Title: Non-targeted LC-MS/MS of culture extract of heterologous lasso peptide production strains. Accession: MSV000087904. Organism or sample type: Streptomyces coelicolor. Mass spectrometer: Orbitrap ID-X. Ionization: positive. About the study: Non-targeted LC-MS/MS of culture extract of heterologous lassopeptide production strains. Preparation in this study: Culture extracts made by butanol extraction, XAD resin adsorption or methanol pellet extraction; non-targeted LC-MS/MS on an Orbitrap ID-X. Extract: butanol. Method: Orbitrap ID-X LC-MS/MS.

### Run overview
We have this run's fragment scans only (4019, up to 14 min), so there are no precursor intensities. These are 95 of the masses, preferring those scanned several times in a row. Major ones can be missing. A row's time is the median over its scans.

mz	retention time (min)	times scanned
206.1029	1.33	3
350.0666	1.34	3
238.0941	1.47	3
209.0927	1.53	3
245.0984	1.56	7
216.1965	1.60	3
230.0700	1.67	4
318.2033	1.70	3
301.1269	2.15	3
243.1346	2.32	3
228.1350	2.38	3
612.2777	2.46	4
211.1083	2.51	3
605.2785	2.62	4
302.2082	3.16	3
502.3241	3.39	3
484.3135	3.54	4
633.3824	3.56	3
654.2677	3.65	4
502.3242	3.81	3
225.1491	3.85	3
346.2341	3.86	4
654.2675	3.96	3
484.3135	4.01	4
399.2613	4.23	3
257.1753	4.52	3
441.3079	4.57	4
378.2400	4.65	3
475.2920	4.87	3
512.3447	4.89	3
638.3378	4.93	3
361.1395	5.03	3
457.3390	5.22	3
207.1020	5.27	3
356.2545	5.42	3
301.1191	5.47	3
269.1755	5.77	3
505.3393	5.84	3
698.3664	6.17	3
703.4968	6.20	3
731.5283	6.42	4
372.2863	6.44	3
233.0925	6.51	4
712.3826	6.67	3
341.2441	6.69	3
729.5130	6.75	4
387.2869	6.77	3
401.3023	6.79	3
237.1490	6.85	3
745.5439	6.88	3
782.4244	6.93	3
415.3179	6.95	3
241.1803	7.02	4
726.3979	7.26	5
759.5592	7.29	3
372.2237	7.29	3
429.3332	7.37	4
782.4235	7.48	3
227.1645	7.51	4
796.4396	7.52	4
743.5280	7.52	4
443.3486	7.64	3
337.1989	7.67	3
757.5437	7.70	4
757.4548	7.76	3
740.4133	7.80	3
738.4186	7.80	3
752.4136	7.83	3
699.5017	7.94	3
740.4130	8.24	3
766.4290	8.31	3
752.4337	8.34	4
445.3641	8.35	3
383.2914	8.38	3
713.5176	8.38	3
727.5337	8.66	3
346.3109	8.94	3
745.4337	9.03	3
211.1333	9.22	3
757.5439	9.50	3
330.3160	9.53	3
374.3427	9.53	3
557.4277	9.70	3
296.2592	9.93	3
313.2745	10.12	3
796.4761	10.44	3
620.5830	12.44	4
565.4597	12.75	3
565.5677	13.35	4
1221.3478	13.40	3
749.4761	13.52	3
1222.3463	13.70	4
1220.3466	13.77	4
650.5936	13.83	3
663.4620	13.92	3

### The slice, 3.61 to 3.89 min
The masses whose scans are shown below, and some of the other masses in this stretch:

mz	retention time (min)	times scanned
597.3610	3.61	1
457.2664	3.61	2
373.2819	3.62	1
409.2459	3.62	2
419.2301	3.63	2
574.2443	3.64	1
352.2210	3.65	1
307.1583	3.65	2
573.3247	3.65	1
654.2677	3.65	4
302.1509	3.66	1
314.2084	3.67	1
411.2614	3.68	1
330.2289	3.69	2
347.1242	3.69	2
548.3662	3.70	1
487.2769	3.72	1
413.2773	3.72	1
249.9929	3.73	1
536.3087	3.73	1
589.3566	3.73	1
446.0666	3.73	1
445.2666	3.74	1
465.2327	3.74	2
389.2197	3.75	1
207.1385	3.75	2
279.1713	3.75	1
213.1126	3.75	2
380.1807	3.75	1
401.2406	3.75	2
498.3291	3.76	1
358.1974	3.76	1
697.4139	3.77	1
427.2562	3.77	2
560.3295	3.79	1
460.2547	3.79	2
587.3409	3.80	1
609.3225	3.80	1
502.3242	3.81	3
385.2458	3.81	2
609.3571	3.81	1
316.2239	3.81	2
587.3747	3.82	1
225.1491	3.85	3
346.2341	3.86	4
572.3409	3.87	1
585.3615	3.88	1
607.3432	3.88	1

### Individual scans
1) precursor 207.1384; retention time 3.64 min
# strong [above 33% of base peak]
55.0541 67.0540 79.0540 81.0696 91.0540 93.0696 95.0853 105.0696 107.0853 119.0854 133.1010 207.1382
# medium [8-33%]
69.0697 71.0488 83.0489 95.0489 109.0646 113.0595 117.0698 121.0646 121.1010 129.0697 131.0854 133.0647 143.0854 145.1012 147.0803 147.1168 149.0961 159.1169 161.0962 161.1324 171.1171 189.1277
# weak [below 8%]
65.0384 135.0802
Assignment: The ion is C13H19O2+.

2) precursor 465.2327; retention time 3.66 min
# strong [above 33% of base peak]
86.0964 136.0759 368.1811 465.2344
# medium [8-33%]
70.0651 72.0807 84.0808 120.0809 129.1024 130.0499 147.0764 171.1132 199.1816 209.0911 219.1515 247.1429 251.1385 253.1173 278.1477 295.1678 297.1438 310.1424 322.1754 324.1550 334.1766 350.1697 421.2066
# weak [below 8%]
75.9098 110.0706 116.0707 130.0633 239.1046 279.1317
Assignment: Likely formula C20H34N4O7 ([M+Na]+, ion C20H34N4NaO7+). Another ion of the same compound would help confirm this.

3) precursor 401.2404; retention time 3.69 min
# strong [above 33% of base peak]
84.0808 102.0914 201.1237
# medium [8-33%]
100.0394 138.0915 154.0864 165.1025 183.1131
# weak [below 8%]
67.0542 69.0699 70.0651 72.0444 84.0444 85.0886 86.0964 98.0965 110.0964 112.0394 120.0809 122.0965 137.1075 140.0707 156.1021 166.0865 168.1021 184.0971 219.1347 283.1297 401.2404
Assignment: [M+H]+ of C18H32N4O6. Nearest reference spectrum Bisucaberin, O=C1CCC(=O)N(O)CCCCCNC(=O)CCC(=O)N(O)CCCCCN1; the fit is partial, so an isomer is as likely.

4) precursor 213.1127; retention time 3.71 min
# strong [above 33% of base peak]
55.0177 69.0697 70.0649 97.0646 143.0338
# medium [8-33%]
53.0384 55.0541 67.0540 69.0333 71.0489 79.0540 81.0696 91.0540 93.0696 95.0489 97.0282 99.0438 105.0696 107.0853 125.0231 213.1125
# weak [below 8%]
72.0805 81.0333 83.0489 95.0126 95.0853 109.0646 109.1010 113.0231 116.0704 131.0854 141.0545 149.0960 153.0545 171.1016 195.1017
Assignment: Precursor loses C5H8O4 to 81.0696, C6H10O4 to 67.0540. Low-mass fragments fit 97.0646 C6H9O+, 97.0282 C5H5O2+, 70.0649 C4H8N+, 69.0697 C5H9+, 55.0177 C3H3O+. Often a marker: 70.0649 (proline immonium); isomers are possible.

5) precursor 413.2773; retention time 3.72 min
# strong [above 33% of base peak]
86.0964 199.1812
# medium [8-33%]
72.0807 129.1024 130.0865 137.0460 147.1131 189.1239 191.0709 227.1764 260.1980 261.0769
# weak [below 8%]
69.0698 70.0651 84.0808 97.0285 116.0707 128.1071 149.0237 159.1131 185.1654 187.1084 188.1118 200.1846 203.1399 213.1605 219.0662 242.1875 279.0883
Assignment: Likely formula C20H36N4O5 ([M+H]+, ion C20H37N4O5+).

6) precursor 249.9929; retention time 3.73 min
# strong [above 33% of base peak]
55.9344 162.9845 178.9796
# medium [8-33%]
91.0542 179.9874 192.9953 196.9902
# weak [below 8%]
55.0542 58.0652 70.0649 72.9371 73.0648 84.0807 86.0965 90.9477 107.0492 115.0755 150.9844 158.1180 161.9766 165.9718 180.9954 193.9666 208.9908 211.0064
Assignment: Unassigned.

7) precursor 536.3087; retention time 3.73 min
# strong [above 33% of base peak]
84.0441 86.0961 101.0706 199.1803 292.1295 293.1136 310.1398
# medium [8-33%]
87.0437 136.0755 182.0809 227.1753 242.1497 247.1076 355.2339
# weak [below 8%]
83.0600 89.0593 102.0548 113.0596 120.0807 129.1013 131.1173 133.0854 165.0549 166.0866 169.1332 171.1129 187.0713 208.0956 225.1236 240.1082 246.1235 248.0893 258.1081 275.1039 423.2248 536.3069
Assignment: Likely formula C26H41N5O7 ([M+H]+, ion C26H42N5O7+). Likely class: Polypeptides.
Chance of each structure for C26H41N5O7 [M+H]+: CCC(C)C(N)C(=O)NC(CC(C)C)C(=O)NC(CCC(N)=O)C(=O)NC(Cc1ccc(O)cc1)C(=O)O (in silico): 5% | CCC(C)C(N)C(=O)NC(C(=O)NC(CCC(N)=O)C(=O)NC(Cc1ccc(O)cc1)C(=O)O)C(C)CC (in silico): 4% | CC(C)CC(N)C(=O)NC(CC(C)C)C(=O)NC(CCC(N)=O)C(=O)NC(Cc1ccc(O)cc1)C(=O)O (in silico): 3% | something else: 88%

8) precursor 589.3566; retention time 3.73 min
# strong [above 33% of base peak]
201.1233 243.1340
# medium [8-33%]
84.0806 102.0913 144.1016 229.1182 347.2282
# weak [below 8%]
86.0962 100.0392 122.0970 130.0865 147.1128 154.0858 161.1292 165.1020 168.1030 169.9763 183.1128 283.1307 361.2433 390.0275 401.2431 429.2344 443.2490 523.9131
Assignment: Tentatively CC(=O)N(O)CCCCCNC(=O)CCC(=O)N(O)CCCCCNC(=O)CCC(=O)N(O)CCCCCNC=O or a related isomer (C26H48N6O9, [M+H]+). Likely class: Fatty Acyls.
Chance of each structure for C26H48N6O9 [M+H]+: CC(=O)N(O)CCCCCNC(=O)CCC(=O)N(O)CCCCCNC(=O)CCC(=O)N(O)CCCCCNC=O: 15% | CC(=O)NCCCCN(O)C(=O)CCC(=O)NCCCCCN(O)C(=O)CCC(=O)NCCCCCN(O)C(C)=O (in silico): 4% | CC(=O)N(O)CCCCCNC(=O)CCC(=O)N(O)CCCCCNC(=O)CCC(=O)NCCCCC(N)C(=O)O (in silico): 3% | something else: 78%

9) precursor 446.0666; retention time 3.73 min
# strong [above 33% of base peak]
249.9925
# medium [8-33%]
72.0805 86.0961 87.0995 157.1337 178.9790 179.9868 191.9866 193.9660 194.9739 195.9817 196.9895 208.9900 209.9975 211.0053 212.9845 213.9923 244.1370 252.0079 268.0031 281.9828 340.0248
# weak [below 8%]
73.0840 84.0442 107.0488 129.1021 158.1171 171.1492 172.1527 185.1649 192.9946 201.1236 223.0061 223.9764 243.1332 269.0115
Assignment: Candidate ion formulas, none certain: C19H16N3O8S+ 0.37. Low-mass fragments fit 171.1492 C9H19N2O+, 157.1337 C8H17N2O+, 86.0961 C5H12N+, 84.0442 C4H6NO+, 72.0805 C4H10N+. Often a marker: 86.0961 (leucine or isoleucine immonium); isomers are possible.

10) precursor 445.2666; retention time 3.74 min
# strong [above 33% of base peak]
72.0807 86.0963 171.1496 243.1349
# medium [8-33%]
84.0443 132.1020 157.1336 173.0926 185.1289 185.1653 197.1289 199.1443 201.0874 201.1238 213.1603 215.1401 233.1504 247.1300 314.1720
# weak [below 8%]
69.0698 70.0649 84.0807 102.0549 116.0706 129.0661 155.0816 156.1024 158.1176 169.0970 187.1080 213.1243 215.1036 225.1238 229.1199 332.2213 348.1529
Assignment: Likely formula C20H36N4O7 ([M+H]+, ion C20H37N4O7+).
Chance of each structure for C20H36N4O7 [M+H]+: CCC(C)C(NC(=O)C(CC(=O)O)NC(=O)C(NC(=O)C(N)C(C)C)C(C)C)C(=O)O (in silico): 9% | CCC(C)C(NC(=O)C(NC(=O)C(N)C(C)C)C(C)C)C(=O)NC(CC(=O)O)C(=O)O: 6% | CC(C)CC(NC(=O)C(CC(=O)O)NC(=O)C(NC(=O)C(N)C(C)C)C(C)C)C(=O)O (in silico): 5% | something else: 80%

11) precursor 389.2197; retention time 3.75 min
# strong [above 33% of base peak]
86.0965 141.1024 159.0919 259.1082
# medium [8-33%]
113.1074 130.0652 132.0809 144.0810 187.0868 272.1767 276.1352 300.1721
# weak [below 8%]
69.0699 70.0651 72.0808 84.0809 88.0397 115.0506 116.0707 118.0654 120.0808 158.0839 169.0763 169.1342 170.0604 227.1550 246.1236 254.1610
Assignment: Tentatively CCC(C)C(NC(=O)C(N)Cc1c[nH]c2ccccc12)C(=O)NC(C)C(=O)O or a related isomer (C20H28N4O4, [M+H]+).

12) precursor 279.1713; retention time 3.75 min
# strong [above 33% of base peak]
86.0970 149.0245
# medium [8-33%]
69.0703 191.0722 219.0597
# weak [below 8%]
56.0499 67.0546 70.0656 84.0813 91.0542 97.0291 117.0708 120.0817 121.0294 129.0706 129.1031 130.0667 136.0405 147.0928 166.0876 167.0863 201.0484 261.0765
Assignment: Likely formula C15H22N2O3 ([M+H]+, ion C15H23N2O3+). Likely class: Carboxylic acids and derivatives.
Chance of each structure for C15H22N2O3 [M+H]+: H-Ile-Phe, CCC(C)C(N)C(=O)NC(Cc1ccccc1)C(=O)O: 17% | H-Leu-Phe-OH, CC(C)CC(N)C(=O)NC(Cc1ccccc1)C(=O)O: 6% | something else: 77%

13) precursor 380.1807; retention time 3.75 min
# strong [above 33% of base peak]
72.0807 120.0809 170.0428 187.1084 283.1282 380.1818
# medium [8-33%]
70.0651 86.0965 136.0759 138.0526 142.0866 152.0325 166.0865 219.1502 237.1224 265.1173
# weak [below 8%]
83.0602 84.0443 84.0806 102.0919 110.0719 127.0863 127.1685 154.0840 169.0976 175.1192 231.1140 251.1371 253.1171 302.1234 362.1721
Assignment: Best ion formula, uncertain: C18H26N3O6+. A better scan would help confirm this.
Chance of each structure for C18H25N3O6 [M+H]+: Asp-Val-Phe, CC(C)C(NC(=O)C(N)CC(=O)O)C(=O)NC(Cc1ccccc1)C(=O)O: 29% | something else: 71%

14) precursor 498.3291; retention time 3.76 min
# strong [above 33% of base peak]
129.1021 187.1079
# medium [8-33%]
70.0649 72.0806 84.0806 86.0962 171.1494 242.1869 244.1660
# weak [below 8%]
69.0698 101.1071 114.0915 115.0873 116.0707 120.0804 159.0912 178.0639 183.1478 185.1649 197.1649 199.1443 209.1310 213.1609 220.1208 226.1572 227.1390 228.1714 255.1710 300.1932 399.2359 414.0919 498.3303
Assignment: Best ion formula, uncertain: C24H44N5O6+.

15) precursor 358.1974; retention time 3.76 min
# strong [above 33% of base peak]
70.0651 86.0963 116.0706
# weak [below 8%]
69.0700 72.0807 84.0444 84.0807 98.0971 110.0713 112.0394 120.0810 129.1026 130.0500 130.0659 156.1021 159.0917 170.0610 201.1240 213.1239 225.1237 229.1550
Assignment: Likely formula C16H27N3O6 ([M+H]+, ion C16H28N3O6+).
Chance of each structure for C16H27N3O6 [M+H]+: CCC(C)C(NC(=O)C(CO)NC(C)=O)C(=O)N1CCCC1C(=O)O (in silico): 12% | something else: 88%

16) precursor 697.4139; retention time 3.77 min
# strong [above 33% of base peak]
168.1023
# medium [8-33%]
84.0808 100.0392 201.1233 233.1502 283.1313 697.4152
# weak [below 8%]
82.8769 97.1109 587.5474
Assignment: Low-mass fragments fit 168.1023 C9H14NO2+, 100.0392 C4H6NO2+, 84.0808 C5H10N+.

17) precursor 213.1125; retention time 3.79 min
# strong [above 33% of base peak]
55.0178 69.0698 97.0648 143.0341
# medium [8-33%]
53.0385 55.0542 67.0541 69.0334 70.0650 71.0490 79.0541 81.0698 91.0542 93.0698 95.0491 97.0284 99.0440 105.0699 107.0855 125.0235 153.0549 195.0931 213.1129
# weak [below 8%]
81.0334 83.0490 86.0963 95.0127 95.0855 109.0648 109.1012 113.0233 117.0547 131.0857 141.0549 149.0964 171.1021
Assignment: Precursor ion composition C11H17O4+; no structure assigned.

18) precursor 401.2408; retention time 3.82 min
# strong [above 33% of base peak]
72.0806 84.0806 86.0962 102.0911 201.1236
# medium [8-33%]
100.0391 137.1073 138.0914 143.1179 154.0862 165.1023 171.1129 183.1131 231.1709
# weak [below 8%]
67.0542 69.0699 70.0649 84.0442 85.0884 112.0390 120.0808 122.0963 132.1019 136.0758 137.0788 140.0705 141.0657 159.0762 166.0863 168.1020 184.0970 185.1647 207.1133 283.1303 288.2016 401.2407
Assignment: [M+H]+ of C18H32N4O6. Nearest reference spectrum Bisucaberin, O=C1CCC(=O)N(O)CCCCCNC(=O)CCC(=O)N(O)CCCCCN1; the fit is partial, so an isomer is as likely. (Phenylpropanoids and polyketides > Macrolactams)

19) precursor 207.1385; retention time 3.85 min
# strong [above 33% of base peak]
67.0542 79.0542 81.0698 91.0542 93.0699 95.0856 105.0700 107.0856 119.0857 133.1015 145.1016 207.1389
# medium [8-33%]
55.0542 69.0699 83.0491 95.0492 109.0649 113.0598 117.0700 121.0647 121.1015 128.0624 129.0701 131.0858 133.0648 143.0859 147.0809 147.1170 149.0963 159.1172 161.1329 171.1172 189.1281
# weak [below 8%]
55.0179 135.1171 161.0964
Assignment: The ion is C13H19O2+.

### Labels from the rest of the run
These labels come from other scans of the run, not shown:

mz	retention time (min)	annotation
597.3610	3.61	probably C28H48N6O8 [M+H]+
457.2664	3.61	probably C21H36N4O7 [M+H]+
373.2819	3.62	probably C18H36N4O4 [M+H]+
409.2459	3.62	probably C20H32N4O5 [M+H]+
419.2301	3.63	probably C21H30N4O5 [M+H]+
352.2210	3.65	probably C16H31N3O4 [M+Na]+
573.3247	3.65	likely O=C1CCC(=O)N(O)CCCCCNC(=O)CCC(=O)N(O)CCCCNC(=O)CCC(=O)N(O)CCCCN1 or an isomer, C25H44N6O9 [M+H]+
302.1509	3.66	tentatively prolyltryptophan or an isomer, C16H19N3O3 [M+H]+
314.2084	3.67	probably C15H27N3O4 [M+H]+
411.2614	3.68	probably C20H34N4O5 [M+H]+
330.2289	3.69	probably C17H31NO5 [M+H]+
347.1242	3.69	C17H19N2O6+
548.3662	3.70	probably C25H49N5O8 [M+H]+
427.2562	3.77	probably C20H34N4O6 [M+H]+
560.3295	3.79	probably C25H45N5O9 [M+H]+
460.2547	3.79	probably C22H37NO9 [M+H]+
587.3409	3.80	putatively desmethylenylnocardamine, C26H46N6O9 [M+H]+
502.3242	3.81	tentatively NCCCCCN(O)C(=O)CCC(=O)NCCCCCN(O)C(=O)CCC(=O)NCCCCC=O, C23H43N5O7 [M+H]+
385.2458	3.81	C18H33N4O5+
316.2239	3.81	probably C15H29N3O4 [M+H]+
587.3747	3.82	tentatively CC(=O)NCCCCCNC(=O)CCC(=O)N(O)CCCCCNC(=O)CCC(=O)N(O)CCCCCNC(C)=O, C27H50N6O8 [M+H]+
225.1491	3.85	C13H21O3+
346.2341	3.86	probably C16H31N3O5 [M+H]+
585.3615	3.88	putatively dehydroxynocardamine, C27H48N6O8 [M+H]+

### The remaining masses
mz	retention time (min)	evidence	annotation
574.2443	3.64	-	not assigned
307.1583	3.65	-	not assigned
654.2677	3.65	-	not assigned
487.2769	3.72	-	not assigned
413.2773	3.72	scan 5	probably C20H36N4O5 [M+H]+
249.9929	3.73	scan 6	not assigned
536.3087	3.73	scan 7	probably C26H41N5O7 [M+H]+
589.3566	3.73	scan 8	tentatively CC(=O)N(O)CCCCCNC(=O)CCC(=O)N(O)CCCCCNC(=O)CCC(=O)N(O)CCCCCNC=O or an isomer, C26H48N6O9 [M+H]+
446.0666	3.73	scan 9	not assigned
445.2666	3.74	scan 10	probably C20H36N4O7 [M+H]+
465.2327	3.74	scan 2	probably C20H34N4O7 [M+Na]+
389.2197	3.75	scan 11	tentatively CCC(C)C(NC(=O)C(N)Cc1c[nH]c2ccccc12)C(=O)NC(C)C(=O)O or an isomer, C20H28N4O4 [M+H]+
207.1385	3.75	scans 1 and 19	C13H19O2+
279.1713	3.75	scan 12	probably C15H22N2O3 [M+H]+
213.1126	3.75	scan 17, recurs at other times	C11H17O4+ (perhaps background, or a peak's tail)
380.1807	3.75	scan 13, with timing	tentatively C18H26N3O6+, though it may just be [M+Na]+ of the molecule that gives 358.1974 (C16H27N3O6)
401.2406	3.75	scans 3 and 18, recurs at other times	tentatively Bisucaberin or an isomer, C18H32N4O6 [M+H]+ (perhaps background, or a peak's tail)
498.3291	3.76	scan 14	tentatively C24H44N5O6+
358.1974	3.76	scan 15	probably C16H27N3O6 [M+H]+
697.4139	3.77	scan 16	not assigned
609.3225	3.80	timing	probably [M+Na]+ of the molecule that gives 587.3409 (putatively desmethylenylnocardamine)
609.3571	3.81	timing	probably [M+Na]+ of the molecule that gives 587.3747 (C27H50N6O8)
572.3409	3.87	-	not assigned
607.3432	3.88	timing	probably [M+Na]+ of the molecule that gives 585.3615 (putatively dehydroxynocardamine)

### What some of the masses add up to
- At 3.80 min, 2 masses probably come from one molecule, putatively desmethylenylnocardamine (C26H46N6O9): 587.3409 [M+H]+ and 609.3225 [M+Na]+.
- At 3.82 min, 2 masses probably come from one molecule, tentatively CC(=O)NCCCCCNC(=O)CCC(=O)N(O)CCCCCNC(=O)CCC(=O)N(O)CCCCCNC(C)=O (C27H50N6O8): 587.3747 [M+H]+ and 609.3571 [M+Na]+.
- At 3.88 min, 2 masses probably come from one molecule, putatively dehydroxynocardamine (C27H48N6O8): 585.3615 [M+H]+ and 607.3432 [M+Na]+.